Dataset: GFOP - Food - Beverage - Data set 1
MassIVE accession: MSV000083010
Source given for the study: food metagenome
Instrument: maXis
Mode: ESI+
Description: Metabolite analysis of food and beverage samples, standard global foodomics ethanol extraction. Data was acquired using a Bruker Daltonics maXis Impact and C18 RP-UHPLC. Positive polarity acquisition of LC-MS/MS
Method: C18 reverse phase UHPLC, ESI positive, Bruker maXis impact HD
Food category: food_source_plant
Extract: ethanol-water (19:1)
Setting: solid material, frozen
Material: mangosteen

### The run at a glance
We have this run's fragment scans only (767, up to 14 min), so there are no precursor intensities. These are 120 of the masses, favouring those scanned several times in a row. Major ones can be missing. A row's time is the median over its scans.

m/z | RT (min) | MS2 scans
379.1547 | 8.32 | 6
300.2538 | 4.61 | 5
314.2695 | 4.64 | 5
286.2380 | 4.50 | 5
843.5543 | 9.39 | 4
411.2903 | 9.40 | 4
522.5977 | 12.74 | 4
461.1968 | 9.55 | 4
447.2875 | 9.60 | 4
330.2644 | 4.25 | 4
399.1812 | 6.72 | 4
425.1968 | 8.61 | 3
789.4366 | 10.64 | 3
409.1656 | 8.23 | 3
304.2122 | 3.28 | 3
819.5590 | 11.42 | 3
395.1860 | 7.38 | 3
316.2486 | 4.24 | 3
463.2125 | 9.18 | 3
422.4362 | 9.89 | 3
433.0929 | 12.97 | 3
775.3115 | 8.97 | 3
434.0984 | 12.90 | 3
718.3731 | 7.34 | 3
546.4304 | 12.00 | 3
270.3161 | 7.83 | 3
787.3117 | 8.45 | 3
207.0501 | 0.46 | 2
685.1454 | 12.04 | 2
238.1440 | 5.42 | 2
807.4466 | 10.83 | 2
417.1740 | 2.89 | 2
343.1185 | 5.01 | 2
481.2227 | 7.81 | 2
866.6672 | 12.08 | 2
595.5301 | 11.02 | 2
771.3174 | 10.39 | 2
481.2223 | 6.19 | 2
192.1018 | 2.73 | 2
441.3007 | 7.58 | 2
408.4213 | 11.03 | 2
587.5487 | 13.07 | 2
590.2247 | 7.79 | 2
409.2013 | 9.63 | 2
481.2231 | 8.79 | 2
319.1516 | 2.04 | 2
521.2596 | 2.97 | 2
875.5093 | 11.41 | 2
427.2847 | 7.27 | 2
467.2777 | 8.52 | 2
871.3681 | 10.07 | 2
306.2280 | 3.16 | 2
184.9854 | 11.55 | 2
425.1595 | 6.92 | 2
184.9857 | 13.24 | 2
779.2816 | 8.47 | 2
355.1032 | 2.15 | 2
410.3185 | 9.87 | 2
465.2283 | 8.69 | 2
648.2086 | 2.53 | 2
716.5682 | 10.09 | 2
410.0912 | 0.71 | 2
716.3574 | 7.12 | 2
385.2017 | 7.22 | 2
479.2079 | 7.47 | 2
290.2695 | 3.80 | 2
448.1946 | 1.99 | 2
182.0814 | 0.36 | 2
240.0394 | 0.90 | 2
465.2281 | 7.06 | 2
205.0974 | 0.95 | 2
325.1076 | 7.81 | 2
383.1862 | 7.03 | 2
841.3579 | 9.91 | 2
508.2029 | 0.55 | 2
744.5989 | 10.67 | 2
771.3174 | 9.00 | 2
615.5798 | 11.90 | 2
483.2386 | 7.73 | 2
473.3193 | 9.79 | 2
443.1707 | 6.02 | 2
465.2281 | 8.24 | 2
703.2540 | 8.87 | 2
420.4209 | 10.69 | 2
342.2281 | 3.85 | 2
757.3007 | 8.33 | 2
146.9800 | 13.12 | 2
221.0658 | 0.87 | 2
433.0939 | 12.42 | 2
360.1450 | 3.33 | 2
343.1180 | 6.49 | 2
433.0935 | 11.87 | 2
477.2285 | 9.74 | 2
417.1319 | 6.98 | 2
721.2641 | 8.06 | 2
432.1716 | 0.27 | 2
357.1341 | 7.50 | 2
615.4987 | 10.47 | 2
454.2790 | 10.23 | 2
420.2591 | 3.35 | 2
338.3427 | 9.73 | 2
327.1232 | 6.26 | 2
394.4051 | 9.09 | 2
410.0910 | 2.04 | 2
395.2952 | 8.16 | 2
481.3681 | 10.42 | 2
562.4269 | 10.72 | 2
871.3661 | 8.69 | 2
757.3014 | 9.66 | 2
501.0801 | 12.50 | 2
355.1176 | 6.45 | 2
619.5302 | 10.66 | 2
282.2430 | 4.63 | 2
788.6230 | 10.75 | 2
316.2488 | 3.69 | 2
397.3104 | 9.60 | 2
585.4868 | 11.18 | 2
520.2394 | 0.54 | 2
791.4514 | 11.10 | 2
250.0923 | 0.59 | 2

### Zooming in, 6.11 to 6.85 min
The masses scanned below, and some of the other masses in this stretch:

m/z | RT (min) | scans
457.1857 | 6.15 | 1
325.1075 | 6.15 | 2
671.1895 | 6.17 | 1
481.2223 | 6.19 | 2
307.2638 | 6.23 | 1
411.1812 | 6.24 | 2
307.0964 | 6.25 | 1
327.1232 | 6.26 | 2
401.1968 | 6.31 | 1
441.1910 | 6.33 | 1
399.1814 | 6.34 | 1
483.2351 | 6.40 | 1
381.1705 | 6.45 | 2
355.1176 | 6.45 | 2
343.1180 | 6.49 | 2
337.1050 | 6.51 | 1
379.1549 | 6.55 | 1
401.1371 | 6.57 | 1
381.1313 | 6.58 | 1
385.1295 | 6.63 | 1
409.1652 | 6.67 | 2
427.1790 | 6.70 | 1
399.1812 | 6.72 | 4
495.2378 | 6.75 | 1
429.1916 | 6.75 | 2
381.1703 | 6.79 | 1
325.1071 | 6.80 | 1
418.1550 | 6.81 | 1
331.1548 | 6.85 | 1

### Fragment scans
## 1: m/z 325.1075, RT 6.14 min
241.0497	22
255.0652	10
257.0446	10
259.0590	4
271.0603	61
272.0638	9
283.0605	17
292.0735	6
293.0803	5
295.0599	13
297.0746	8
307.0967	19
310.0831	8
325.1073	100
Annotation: C19H17O5+; most likely C19H16O5 as [M+H]+. No structure assigned. Estimated probability 0.85.
Ranked candidates for C19H16O5 [M+H]+:
- 0.09 C=C(C)C=Cc1c(OC)cc2oc3c(O)cccc3c(=O)c2c1O
- 0.03 C=C(C)C=Cc1c(OC)cc2oc3ccc(O)cc3c(=O)c2c1O
- 0.88 not listed
Peak assignments:
- 325.1073 C19H17O5+ (precursor)
- 310.0831 C18H14O5+•
- 307.0967 C19H15O4+ (loss of H2O)
- 297.0746 C17H13O5+ (loss of C2H4)
- 295.0599 C17H11O5+ (loss of C2H6)
- 293.0803 C18H13O4+ (loss of CH4O)
- 292.0735 C18H12O4+•
- 283.0605 C16H11O5+ (loss of C3H6)
- 271.0603 C15H11O5+ (loss of C4H6)
- 259.0590 C14H11O5+ (loss of C5H6)
- 257.0446 C14H9O5+ (loss of C5H8)
- 255.0652 C15H11O4+ (loss of C4H6O)
- 241.0497 C14H9O4+ (loss of C5H8O)

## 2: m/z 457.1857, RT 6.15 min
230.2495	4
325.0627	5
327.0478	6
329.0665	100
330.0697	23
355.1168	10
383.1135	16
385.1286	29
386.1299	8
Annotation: Ion formula probably C25H29O8+. Estimated probability 0.80.
Peak assignments:
- 385.1286 C21H21O7+ (loss of C4H8O)
- 383.1135 C21H19O7+ (loss of C4H10O)
- 355.1168 C20H19O6+
- 329.0665 C17H13O7+

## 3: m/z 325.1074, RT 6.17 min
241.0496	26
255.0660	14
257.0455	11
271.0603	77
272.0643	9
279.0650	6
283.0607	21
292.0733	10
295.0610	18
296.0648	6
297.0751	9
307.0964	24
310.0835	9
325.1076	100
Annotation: C19H17O5+; most likely C19H16O5 as [M+H]+. No structure assigned. Estimated probability 0.85. Class: Benzopyrans.
Ranked candidates for C19H16O5 [M+H]+:
- 0.09 C=C(C)C=Cc1c(OC)cc2oc3c(O)cccc3c(=O)c2c1O
- 0.03 C=C(C)C=Cc1c(OC)cc2oc3ccc(O)cc3c(=O)c2c1O
- 0.88 not listed
Peak assignments:
- 325.1076 C19H17O5+ (precursor)
- 310.0835 C18H14O5+•
- 307.0964 C19H15O4+ (loss of H2O)
- 297.0751 C17H13O5+ (loss of C2H4)
- 295.0610 C17H11O5+ (loss of C2H6)
- 292.0733 C18H12O4+•
- 283.0607 C16H11O5+ (loss of C3H6)
- 279.0650 C17H11O4+ (loss of C2H6O)
- 271.0603 C15H11O5+ (loss of C4H6)
- 257.0455 C14H9O5+ (loss of C5H8)
- 255.0660 C15H11O4+ (loss of C4H6O)
- 241.0496 C14H9O4+ (loss of C5H8O)

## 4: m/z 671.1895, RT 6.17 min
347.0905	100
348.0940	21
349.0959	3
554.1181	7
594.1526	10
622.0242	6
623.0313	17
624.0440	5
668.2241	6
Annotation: Comes out with scan 1, and together they fit one molecule, C19H16O5, as [M+H]+ there and [2M+Na]+ here. The ion is then C38H32NaO10+.

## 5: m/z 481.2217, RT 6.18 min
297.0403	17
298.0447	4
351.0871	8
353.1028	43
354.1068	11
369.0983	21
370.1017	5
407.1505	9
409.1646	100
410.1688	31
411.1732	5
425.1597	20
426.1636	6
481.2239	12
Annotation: C28H33O7+; most likely C28H32O7 as [M+H]+. No structure assigned. Estimated probability 0.81. Class: Benzopyrans.
Peak assignments:
- 481.2239 C28H33O7+ (precursor)
- 425.1597 C24H25O7+ (loss of C4H8)
- 409.1646 C24H25O6+ (loss of C4H8O)
- 407.1505 C24H23O6+ (loss of C4H10O)
- 369.0983 C20H17O7+
- 353.1028 C20H17O6+
- 351.0871 C20H15O6+
- 297.0403 C16H9O6+

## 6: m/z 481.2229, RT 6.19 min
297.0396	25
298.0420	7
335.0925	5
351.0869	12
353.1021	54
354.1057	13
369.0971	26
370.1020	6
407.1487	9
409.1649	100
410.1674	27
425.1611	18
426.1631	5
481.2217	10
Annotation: Ion formula C28H33O7+; adduct and structure open. Estimated probability 0.99. Class: Benzopyrans.
Peak assignments:
- 481.2217 C28H33O7+ (precursor)
- 425.1611 C24H25O7+ (loss of C4H8)
- 409.1649 C24H25O6+ (loss of C4H8O)
- 407.1487 C24H23O6+ (loss of C4H10O)
- 369.0971 C20H17O7+
- 353.1021 C20H17O6+
- 351.0869 C20H15O6+
- 335.0925 C20H15O5+
- 297.0396 C16H9O6+

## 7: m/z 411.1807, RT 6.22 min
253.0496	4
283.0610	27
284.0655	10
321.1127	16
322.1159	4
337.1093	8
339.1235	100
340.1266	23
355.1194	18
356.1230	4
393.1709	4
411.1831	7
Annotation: Ion formula C24H27O6+; adduct and structure open. Estimated probability 0.90.
Peak assignments:
- 411.1831 C24H27O6+ (precursor)
- 393.1709 C24H25O5+ (loss of H2O)
- 339.1235 C20H19O5+ (loss of C4H8O)
- 321.1127 C20H17O4+ (loss of C4H10O2)
- 283.0610 C16H11O5+

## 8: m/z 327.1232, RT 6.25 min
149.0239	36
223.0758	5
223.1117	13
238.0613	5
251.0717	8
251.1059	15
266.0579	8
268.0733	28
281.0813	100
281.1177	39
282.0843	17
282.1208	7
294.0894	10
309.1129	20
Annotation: Ion formula C19H19O5+; adduct and structure open. Estimated probability 1.00. Class: 2-arylbenzofuran flavonoids.
Peak assignments:
- 309.1129 C19H17O4+ (loss of H2O)
- 294.0894 C18H14O4+•
- 281.1177 C18H17O3+ (loss of CH2O2)
- 281.0813 C17H13O4+ (loss of C2H6O)
- 268.0733 C16H12O4+•
- 251.1059 C17H15O2+ (loss of C2H4O3)
- 223.1117 C16H15O+
- 223.0758 C15H11O2+
- 149.0239 C8H5O3+

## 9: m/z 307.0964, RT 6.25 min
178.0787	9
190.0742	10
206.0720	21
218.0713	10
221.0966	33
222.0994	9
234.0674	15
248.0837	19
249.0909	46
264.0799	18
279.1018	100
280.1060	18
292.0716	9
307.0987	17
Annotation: Ion formula C19H15O4+; adduct and structure open. Estimated probability 1.00.
Peak assignments:
- 307.0987 C19H15O4+ (precursor)
- 279.1018 C18H15O3+ (loss of CO)
- 249.0909 C17H13O2+ (loss of C2H2O2)
- 248.0837 C17H12O2+•
- 234.0674 C16H10O2+•
- 221.0966 C16H13O+ (loss of C3H2O3)
- 206.0720 C15H10O+•

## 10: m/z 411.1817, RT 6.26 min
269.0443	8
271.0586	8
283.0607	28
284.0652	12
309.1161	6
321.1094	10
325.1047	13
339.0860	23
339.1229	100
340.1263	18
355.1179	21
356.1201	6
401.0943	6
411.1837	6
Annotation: Ion formula C24H27O6+; adduct and structure open. Estimated probability 0.90.
Peak assignments:
- 411.1837 C24H27O6+ (precursor)
- 355.1179 C20H19O6+ (loss of C4H8)
- 339.1229 C20H19O5+ (loss of C4H8O)
- 339.0860 C19H15O6+ (loss of C5H12)
- 283.0607 C16H11O5+
- 269.0443 C15H9O5+

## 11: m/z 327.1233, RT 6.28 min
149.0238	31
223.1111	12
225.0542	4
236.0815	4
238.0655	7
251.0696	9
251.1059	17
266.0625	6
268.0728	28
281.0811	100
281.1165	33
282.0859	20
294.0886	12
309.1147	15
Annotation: Ion formula C19H19O5+; adduct and structure open. Estimated probability 1.00. Class: 2-arylbenzofuran flavonoids.
Peak assignments:
- 294.0886 C18H14O4+•
- 281.1165 C18H17O3+ (loss of CH2O2)
- 281.0811 C17H13O4+ (loss of C2H6O)
- 268.0728 C16H12O4+•
- 251.1059 C17H15O2+ (loss of C2H4O3)
- 251.0696 C16H11O3+ (loss of C3H8O2)
- 225.0542 C14H9O3+
- 223.1111 C16H15O+
- 149.0238 C8H5O3+

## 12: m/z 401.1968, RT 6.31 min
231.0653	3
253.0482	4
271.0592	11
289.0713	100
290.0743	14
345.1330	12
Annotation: Ion formula probably C23H29O6+. Estimated probability 0.80.
Peak assignments:
- 345.1330 C19H21O6+ (loss of C4H8)
- 289.0713 C15H13O6+
- 271.0592 C15H11O5+

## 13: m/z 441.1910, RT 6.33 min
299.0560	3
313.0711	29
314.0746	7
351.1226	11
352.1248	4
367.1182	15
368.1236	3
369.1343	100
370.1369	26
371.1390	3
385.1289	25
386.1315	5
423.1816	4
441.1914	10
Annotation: Ion formula C25H29O7+; adduct and structure open. Estimated probability 1.00.
Peak assignments:
- 441.1914 C25H29O7+ (precursor)
- 385.1289 C21H21O7+ (loss of C4H8)
- 369.1343 C21H21O6+ (loss of C4H8O)
- 367.1182 C21H19O6+ (loss of C4H10O)
- 351.1226 C21H19O5+ (loss of C4H10O2)
- 313.0711 C17H13O6+

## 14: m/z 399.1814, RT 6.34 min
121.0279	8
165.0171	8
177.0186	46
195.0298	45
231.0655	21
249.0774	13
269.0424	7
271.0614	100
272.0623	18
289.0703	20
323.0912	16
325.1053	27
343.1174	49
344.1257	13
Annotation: Ion formula C23H27O6+; adduct and structure open. Estimated probability 0.93.
Peak assignments:
- 344.1257 C19H20O6+•
- 343.1174 C19H19O6+ (loss of C4H8)
- 289.0703 C15H13O6+
- 231.0655 C13H11O4+
- 195.0298 C9H7O5+
- 177.0186 C9H5O4+
- 121.0279 C7H5O2+

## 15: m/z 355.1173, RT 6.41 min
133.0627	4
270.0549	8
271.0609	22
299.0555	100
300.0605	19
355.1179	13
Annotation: C20H19O6+; most likely C20H18O6 as [M+H]+. No structure assigned. Estimated probability 0.94.
Ranked candidates for C20H18O6 [M+H]+:
- 0.16 Luteone, CC(C)=CCc1c(O)cc2occ(-c3ccc(O)cc3O)c(=O)c2c1O
- 0.05 2,3-Dehydrokievitone, CC(C)=CCc1c(O)cc(O)c2c(=O)c(-c3ccc(O)cc3O)coc12
- 0.79 not listed
Peak assignments:
- 355.1179 C20H19O6+ (precursor)
- 299.0555 C16H11O6+ (loss of C4H8)
- 271.0609 C15H11O5+ (loss of C5H8O)

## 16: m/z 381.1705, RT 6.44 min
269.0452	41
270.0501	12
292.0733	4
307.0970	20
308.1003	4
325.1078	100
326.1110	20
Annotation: Ion formula C23H25O5+; adduct and structure open. Estimated probability 1.00. Class: Benzopyrans.
Peak assignments:
- 325.1078 C19H17O5+ (loss of C4H8)
- 307.0970 C19H15O4+ (loss of C4H10O)
- 269.0452 C15H9O5+

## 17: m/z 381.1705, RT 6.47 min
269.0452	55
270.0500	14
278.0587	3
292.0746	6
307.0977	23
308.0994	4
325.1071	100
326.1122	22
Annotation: C23H25O5+; most likely C23H24O5 as [M+H]+. No structure assigned. Estimated probability 0.86.
Peak assignments:
- 325.1071 C19H17O5+ (loss of C4H8)
- 307.0977 C19H15O4+ (loss of C4H10O)
- 269.0452 C15H9O5+

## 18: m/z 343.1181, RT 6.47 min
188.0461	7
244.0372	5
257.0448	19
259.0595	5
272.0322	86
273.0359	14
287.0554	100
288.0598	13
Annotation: C19H19O6+; most likely C19H18O6 as [M+H]+. No structure assigned. Estimated probability 0.84. Class: Benzopyrans.
Peak assignments:
- 287.0554 C15H11O6+ (loss of C4H8)
- 272.0322 C14H8O6+•
- 259.0595 C14H11O5+ (loss of C5H8O)
- 257.0448 C14H9O5+ (loss of C5H10O)

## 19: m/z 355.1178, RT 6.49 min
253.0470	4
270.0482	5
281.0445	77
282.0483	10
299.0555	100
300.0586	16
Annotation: C20H19O6+; most likely C20H18O6 as [M+H]+. No structure assigned. Estimated probability 0.94.
Ranked candidates for C20H18O6 [M+H]+:
- 0.35 Luteone, CC(C)=CCc1c(O)cc2occ(-c3ccc(O)cc3O)c(=O)c2c1O
- 0.04 Artocarpesin, CC(C)=CCc1c(O)cc2oc(-c3ccc(O)cc3O)cc(=O)c2c1O
- 0.61 not listed
Peak assignments:
- 299.0555 C16H11O6+ (loss of C4H8)
- 281.0445 C16H9O5+ (loss of C4H10O)

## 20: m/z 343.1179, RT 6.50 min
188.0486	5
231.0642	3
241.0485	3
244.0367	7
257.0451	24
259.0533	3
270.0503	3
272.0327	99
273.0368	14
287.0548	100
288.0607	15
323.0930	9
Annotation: C19H19O6+; most likely C19H18O6 as [M+H]+. No structure assigned. Estimated probability 0.84. Class: Benzopyrans.
Peak assignments:
- 287.0548 C15H11O6+ (loss of C4H8)
- 272.0327 C14H8O6+•
- 257.0451 C14H9O5+ (loss of C5H10O)

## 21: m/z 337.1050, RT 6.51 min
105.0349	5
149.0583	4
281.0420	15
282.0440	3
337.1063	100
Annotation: Ion formula probably C18H18NaO5+. Estimated probability 0.62.
Ranked candidates for C18H18O5 [M+Na]+:
- 0.40 Diethylene glycol dibenzoate, O=C(OCCOCCOC(=O)c1ccccc1)c1ccccc1
- 0.60 not listed
Peak assignments:
- 337.1063 C18H18NaO5+ (precursor)
- 281.0420 C14H10NaO5+ (loss of C4H8)

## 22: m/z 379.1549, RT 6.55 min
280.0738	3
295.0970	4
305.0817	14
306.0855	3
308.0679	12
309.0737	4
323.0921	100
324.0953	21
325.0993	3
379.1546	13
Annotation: Ion formula C23H23O5+; adduct and structure open. Estimated probability 0.97. Class: Benzopyrans.
Peak assignments:
- 379.1546 C23H23O5+ (precursor)
- 323.0921 C19H15O5+ (loss of C4H8)
- 308.0679 C18H12O5+•
- 305.0817 C19H13O4+ (loss of C4H10O)
- 295.0970 C18H15O4+ (loss of C5H8O)

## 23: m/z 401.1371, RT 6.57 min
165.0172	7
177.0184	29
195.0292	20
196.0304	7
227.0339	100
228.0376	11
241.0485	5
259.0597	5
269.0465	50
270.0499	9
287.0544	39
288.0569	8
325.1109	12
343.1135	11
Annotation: C23H22NaO5+; most likely C23H22O5 as [M+Na]+. No structure assigned. This ion alone may not settle the call. Estimated probability 0.77.
Peak assignments:
- 259.0597 C14H11O5+
- 241.0485 C14H9O4+
- 227.0339 C13H7O4+
- 195.0292 C9H7O5+
- 177.0184 C9H5O4+

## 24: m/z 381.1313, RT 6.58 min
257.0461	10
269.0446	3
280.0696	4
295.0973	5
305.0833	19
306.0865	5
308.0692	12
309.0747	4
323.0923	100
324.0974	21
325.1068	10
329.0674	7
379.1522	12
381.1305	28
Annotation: C20H22NaO6+; most likely C20H22O6 as [M+Na]+. No structure assigned.

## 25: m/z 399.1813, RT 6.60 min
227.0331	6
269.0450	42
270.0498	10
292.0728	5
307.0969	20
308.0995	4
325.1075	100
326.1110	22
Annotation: C23H27O6+; most likely C23H26O6 as [M+H]+. No structure assigned. Estimated probability 0.96.
Ranked candidates for C23H26O6 [M+H]+:
- 0.12 CC(C)=CCc1c(O)cc2oc3ccc(O)c(CCC(C)(C)O)c3c(=O)c2c1O
- 0.88 not listed
Peak assignments:
- 325.1075 C19H17O5+ (loss of C4H10O)
- 269.0450 C15H9O5+
- 227.0331 C13H7O4+

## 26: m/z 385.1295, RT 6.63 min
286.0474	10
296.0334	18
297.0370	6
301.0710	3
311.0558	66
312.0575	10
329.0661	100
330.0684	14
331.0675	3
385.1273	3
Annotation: Ion formula probably C21H21O7+. Estimated probability 0.71.
Ranked candidates for C21H20O7 [M+H]+:
- 0.16 Uralene, COc1c(-c2cc(O)c(O)cc2CC=C(C)C)oc2ccc(O)c(O)c2c1=O
- 0.07 COc1c(O)cc2oc3cc(O)c(CC=C(C)C)c(O)c3c(=O)c2c1CC=O
- 0.04 COc1cc2occ(-c3c(O)cc(O)cc3O)c(=O)c2c(O)c1CC=C(C)C
- 0.03 COc1cc(-c2coc3cc(O)c(CC=C(C)C)c(O)c3c2=O)c(O)cc1O
- 0.70 not listed
Peak assignments:
- 385.1273 C21H21O7+ (precursor)
- 329.0661 C17H13O7+ (loss of C4H8)
- 311.0558 C17H11O6+ (loss of C4H10O)
- 286.0474 C15H10O6+•

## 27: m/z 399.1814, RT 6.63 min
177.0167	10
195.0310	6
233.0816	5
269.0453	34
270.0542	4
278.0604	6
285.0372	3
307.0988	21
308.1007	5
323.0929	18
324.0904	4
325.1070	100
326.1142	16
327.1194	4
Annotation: C23H27O6+; most likely C23H26O6 as [M+H]+. No structure assigned. Estimated probability 0.94.
Ranked candidates for C23H26O6 [M+H]+:
- 0.12 CC(C)=CCc1c(O)cc2oc3ccc(O)c(CCC(C)(C)O)c3c(=O)c2c1O
- 0.88 not listed
Peak assignments:
- 326.1142 C19H18O5+•
- 325.1070 C19H17O5+ (loss of C4H10O)
- 269.0453 C15H9O5+
- 233.0816 C13H13O4+

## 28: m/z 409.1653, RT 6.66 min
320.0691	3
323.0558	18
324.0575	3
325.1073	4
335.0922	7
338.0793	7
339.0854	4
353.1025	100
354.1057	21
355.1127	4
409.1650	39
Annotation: Ion formula C24H25O6+; adduct and structure open. Estimated probability 1.00.
Peak assignments:
- 409.1650 C24H25O6+ (precursor)
- 353.1025 C20H17O6+ (loss of C4H8)
- 335.0922 C20H15O5+ (loss of C4H10O)
- 325.1073 C19H17O5+ (loss of C5H8O)
- 323.0558 C18H11O6+ (loss of C6H14)

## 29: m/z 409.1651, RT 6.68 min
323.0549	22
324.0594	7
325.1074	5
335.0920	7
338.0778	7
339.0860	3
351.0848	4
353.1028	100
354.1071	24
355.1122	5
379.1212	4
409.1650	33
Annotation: Ion formula C24H25O6+; adduct and structure open. Estimated probability 1.00.
Peak assignments:
- 409.1650 C24H25O6+ (precursor)
- 353.1028 C20H17O6+ (loss of C4H8)
- 335.0920 C20H15O5+ (loss of C4H10O)
- 325.1074 C19H17O5+ (loss of C5H8O)
- 323.0549 C18H11O6+ (loss of C6H14)

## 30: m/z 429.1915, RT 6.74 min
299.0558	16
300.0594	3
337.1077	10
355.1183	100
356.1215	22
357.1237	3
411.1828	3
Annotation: [M+H]+ of C24H28O7; a weak lead is garcinone D, COc1c(O)cc2oc3cc(O)c(CC=C(C)C)c(O)c3c(=O)c2c1CCC(C)(C)O or something close to it. Estimated probability 0.68. Class: Benzopyrans.
Ranked candidates for C24H28O7 [M+H]+:
- 0.05 garcinone D, COc1c(O)cc2oc3cc(O)c(CC=C(C)C)c(O)c3c(=O)c2c1CCC(C)(C)O
- 0.03 3-Isomangostin, COc1c(O)cc2oc3cc4c(c(O)c3c(=O)c2c1CCC(C)(C)O)CCC(C)(C)O4
- 0.03 Cratoxylone, COc1c(O)cc2oc3cc(O)c(CCC(C)(C)O)c(O)c3c(=O)c2c1CC=C(C)C
- 0.89 not listed
Peak assignments:
- 355.1183 C20H19O6+ (loss of C4H10O)
- 299.0558 C16H11O6+

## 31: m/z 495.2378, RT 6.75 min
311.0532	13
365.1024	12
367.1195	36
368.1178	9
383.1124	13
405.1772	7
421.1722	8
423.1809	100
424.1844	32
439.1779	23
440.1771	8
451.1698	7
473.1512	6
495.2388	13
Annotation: Ion formula probably C29H35O7+. Estimated probability 0.70.
Peak assignments:
- 495.2388 C29H35O7+ (precursor)
- 423.1809 C25H27O6+ (loss of C4H8O)
- 383.1124 C21H19O7+
- 365.1024 C21H17O6+

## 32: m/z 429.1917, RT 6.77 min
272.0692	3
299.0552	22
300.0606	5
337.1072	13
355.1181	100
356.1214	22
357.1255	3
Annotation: [M+H]+ of C24H28O7; a weak lead is garcinone D, COc1c(O)cc2oc3cc(O)c(CC=C(C)C)c(O)c3c(=O)c2c1CCC(C)(C)O or something close to it. Estimated probability 0.68.
Ranked candidates for C24H28O7 [M+H]+:
- 0.05 garcinone D, COc1c(O)cc2oc3cc(O)c(CC=C(C)C)c(O)c3c(=O)c2c1CCC(C)(C)O
- 0.03 3-Isomangostin, COc1c(O)cc2oc3cc4c(c(O)c3c(=O)c2c1CCC(C)(C)O)CCC(C)(C)O4
- 0.03 Cratoxylone, COc1c(O)cc2oc3cc(O)c(CCC(C)(C)O)c(O)c3c(=O)c2c1CC=C(C)C
- 0.89 not listed
Peak assignments:
- 355.1181 C20H19O6+ (loss of C4H10O)
- 299.0552 C16H11O6+

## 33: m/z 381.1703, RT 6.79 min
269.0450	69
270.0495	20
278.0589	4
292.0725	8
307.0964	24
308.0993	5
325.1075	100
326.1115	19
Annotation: C23H25O5+; most likely C23H24O5 as [M+H]+. No structure assigned. Estimated probability 0.86.
Peak assignments:
- 325.1075 C19H17O5+ (loss of C4H8)
- 307.0964 C19H15O4+ (loss of C4H10O)
- 269.0450 C15H9O5+

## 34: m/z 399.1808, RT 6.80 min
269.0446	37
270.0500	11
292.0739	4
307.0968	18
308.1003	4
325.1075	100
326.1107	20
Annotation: C23H27O6+; most likely C23H26O6 as [M+H]+. No structure assigned. Estimated probability 0.96. Class: Benzopyrans.
Ranked candidates for C23H26O6 [M+H]+:
- 0.12 CC(C)=CCc1c(O)cc2oc3ccc(O)c(CCC(C)(C)O)c3c(=O)c2c1O
- 0.88 not listed
Peak assignments:
- 325.1075 C19H17O5+ (loss of C4H10O)
- 269.0446 C15H9O5+

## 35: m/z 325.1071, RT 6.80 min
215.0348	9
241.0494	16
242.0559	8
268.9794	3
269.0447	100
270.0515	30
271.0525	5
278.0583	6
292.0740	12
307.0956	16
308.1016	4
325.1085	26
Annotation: Ion formula C19H17O5+; adduct and structure open. Possibly formed in the source. Estimated probability 1.00.
Peak assignments:
- 325.1085 C19H17O5+ (precursor)
- 307.0956 C19H15O4+ (loss of H2O)
- 292.0740 C18H12O4+•
- 270.0515 C15H10O5+•
- 269.0447 C15H9O5+ (loss of C4H8)
- 241.0494 C14H9O4+ (loss of C5H8O)
- 215.0348 C12H7O4+

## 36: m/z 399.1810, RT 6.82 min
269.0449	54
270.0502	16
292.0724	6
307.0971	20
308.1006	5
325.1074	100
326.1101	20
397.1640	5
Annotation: C23H27O6+; most likely C23H26O6 as [M+H]+. No structure assigned. Estimated probability 0.96. Class: Benzopyrans.
Ranked candidates for C23H26O6 [M+H]+:
- 0.12 CC(C)=CCc1c(O)cc2oc3ccc(O)c(CCC(C)(C)O)c3c(=O)c2c1O
- 0.88 not listed
Peak assignments:
- 325.1074 C19H17O5+ (loss of C4H10O)
- 269.0449 C15H9O5+

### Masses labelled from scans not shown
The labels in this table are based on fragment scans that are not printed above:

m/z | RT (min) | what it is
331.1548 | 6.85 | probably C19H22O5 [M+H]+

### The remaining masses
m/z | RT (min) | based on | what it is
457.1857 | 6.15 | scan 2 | tentatively C25H29O8+
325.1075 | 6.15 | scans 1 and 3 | probably C19H16O5 [M+H]+
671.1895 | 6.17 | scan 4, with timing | probably [2M+Na]+ of the molecule that gives 325.1075 (C19H16O5)
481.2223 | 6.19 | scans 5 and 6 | probably C28H32O7 [M+H]+
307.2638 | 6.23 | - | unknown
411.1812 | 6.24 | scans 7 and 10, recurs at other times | C24H27O6+ (perhaps background, or a peak's tail)
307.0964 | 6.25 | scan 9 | C19H15O4+
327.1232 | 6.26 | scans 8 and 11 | C19H19O5+
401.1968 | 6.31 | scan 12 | tentatively C23H29O6+
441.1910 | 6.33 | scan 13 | C25H29O7+
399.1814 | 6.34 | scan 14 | C23H27O6+
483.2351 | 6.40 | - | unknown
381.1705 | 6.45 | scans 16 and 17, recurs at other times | probably C23H24O5 [M+H]+ (perhaps background, or a peak's tail)
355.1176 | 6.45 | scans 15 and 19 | probably C20H18O6 [M+H]+
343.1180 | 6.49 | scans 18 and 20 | probably C19H18O6 [M+H]+
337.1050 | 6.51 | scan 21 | tentatively C18H18NaO5+
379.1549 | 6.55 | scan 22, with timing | probably [M+H]+ of the molecule that gives 401.1371 (C23H22O5)
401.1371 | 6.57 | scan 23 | probably C23H22O5 [M+Na]+
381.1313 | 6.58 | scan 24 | probably C20H22O6 [M+Na]+
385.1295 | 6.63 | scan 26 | tentatively C21H21O7+
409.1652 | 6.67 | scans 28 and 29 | C24H25O6+
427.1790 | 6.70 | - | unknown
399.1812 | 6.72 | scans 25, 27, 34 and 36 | probably C23H26O6 [M+H]+
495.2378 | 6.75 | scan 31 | tentatively C29H35O7+
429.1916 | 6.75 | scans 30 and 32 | tentatively garcinone D or an isomer, C24H28O7 [M+H]+
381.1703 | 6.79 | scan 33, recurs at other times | probably C23H24O5 [M+H]+ (perhaps background, or a peak's tail)
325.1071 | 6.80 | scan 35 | C19H17O5+
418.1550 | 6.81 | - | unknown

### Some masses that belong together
- At 6.15 min, 2 masses probably come from one molecule, C19H16O5: 325.1075 [M+H]+ and 671.1895 [2M+Na]+.
- At 6.57 min, 2 masses probably come from one molecule, C23H22O5: 401.1371 [M+Na]+ and 379.1549 [M+H]+.